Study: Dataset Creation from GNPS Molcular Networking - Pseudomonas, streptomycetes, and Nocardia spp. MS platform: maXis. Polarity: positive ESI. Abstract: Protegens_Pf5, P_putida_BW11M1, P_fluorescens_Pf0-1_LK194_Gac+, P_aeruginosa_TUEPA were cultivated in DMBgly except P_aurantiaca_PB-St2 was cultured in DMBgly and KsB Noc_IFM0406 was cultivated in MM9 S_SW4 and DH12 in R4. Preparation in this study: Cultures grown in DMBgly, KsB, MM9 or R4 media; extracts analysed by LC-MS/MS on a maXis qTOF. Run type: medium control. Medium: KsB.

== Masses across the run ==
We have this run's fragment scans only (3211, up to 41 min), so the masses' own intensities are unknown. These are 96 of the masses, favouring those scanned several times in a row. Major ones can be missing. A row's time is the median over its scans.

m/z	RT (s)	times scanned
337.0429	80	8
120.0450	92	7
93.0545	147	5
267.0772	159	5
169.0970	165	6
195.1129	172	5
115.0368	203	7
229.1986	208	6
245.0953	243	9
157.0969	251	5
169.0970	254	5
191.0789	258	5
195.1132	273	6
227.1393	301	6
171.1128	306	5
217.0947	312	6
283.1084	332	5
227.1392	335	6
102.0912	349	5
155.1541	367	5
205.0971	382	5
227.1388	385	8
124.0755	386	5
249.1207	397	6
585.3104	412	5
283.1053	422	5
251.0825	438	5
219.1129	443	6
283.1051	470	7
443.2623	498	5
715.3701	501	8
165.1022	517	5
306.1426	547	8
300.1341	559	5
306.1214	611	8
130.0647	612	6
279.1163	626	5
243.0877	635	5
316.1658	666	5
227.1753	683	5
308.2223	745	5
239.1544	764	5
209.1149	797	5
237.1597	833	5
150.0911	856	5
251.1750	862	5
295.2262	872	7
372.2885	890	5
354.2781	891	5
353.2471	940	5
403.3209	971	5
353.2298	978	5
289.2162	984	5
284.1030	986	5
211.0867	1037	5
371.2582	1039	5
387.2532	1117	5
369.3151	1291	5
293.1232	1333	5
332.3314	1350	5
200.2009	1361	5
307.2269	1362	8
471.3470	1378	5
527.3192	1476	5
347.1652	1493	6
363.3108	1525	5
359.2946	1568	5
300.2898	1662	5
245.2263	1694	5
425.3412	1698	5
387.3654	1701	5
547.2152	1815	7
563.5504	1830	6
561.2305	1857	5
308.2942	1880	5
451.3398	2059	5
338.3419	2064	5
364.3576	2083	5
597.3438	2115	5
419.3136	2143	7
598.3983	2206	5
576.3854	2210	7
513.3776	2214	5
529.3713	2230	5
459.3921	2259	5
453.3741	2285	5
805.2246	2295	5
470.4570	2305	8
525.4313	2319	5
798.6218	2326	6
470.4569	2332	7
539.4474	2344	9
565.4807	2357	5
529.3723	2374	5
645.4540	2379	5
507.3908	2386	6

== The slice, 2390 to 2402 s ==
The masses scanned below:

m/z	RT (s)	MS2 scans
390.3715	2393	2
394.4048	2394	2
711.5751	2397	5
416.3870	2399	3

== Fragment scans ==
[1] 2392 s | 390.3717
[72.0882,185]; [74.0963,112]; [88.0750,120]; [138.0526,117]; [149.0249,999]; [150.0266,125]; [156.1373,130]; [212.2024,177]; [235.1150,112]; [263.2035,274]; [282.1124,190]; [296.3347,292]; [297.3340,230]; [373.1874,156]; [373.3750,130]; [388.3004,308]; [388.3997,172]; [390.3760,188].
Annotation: Best ion formula, uncertain: C24H49NNaO+. This ion alone may not settle the call.

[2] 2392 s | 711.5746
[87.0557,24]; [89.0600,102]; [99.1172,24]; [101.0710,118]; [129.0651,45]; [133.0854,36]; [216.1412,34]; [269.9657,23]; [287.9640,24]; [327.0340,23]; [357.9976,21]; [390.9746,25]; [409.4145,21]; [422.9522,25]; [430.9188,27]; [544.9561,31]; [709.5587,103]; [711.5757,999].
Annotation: Small ions: 101.0710 C4H9N2O+, 99.1172 C7H15+, 89.0600 C4H9O2+, 87.0557 C3H7N2O+. Possible markers: 89.0600 (polyethylene glycol unit).

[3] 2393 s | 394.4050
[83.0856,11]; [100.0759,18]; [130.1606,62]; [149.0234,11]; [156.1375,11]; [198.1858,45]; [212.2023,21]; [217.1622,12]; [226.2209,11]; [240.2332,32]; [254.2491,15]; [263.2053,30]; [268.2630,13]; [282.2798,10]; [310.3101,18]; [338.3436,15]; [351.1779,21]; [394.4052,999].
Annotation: Losses from the precursor: C4H8 to 338.3436. Likely formula C26H51NO ([M+H]+, ion C26H52NO+).
Structure candidates for C26H51NO [M+H]+, most likely first: N-octyloctadec-9-enamide, CCCCCCCCC=CCCCCCCCC(=O)NCCCCCCCC: 0.44 | N-butyldocos-13-enamide, CCCCCCCCC=CCCCCCCCCCCCC(=O)NCCCC: 0.07 | N,N-dibutyloctadec-9-enamide, CCCCCCCCC=CCCCCCCCC(=O)N(CCCC)CCCC: 0.04 | something else: 0.45

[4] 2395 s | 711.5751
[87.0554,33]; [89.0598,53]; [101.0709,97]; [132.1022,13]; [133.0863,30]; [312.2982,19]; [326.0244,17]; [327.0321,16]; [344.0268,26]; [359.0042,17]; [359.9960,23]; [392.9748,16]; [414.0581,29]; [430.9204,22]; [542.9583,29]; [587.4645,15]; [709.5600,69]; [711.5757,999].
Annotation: Small ions: 133.0863 C6H13O3+, 132.1022 C6H14NO2+, 101.0709 C4H9N2O+, 89.0598 C4H9O2+, 87.0554 C3H7N2O+. Possible markers: 133.0863 (polyethylene glycol unit), 89.0598 (polyethylene glycol unit).

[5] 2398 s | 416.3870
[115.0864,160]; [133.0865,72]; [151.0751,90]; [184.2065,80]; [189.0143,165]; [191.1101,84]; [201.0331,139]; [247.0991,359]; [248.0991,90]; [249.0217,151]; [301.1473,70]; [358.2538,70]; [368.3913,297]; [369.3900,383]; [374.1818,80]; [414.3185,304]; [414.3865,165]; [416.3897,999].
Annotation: Small ions: 133.0865 C6H13O3+, 115.0864 C5H11N2O+. Possible markers: 133.0865 (polyethylene glycol unit).

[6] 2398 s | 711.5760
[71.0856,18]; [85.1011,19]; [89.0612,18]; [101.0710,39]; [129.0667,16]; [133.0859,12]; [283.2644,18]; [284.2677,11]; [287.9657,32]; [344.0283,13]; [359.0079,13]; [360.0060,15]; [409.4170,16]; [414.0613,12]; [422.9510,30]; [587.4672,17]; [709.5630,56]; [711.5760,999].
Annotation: Small ions: 101.0710 C4H9N2O+, 85.1011 C6H13+, 71.0856 C5H11+.

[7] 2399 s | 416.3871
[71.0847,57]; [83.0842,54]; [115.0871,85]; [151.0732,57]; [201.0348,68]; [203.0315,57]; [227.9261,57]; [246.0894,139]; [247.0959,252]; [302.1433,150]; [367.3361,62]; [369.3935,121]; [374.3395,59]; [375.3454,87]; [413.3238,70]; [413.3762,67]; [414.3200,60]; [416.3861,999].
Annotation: Best ion formula, uncertain: C26H51NNaO+. This ion alone may not settle the call.

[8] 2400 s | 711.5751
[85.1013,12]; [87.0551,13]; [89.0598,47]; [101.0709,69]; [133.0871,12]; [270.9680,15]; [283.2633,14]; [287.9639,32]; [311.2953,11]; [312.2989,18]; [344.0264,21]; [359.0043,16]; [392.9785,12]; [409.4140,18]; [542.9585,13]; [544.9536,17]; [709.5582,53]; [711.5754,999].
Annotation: Small ions: 101.0709 C4H9N2O+, 89.0598 C4H9O2+, 87.0551 C3H7N2O+, 85.1013 C6H13+. Possible markers: 89.0598 (polyethylene glycol unit).

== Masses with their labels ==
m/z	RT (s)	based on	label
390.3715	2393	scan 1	tentatively C24H49NNaO+
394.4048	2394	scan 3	probably C26H51NO [M+H]+
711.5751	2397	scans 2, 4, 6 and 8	unlabelled
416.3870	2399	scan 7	tentatively C26H51NNaO+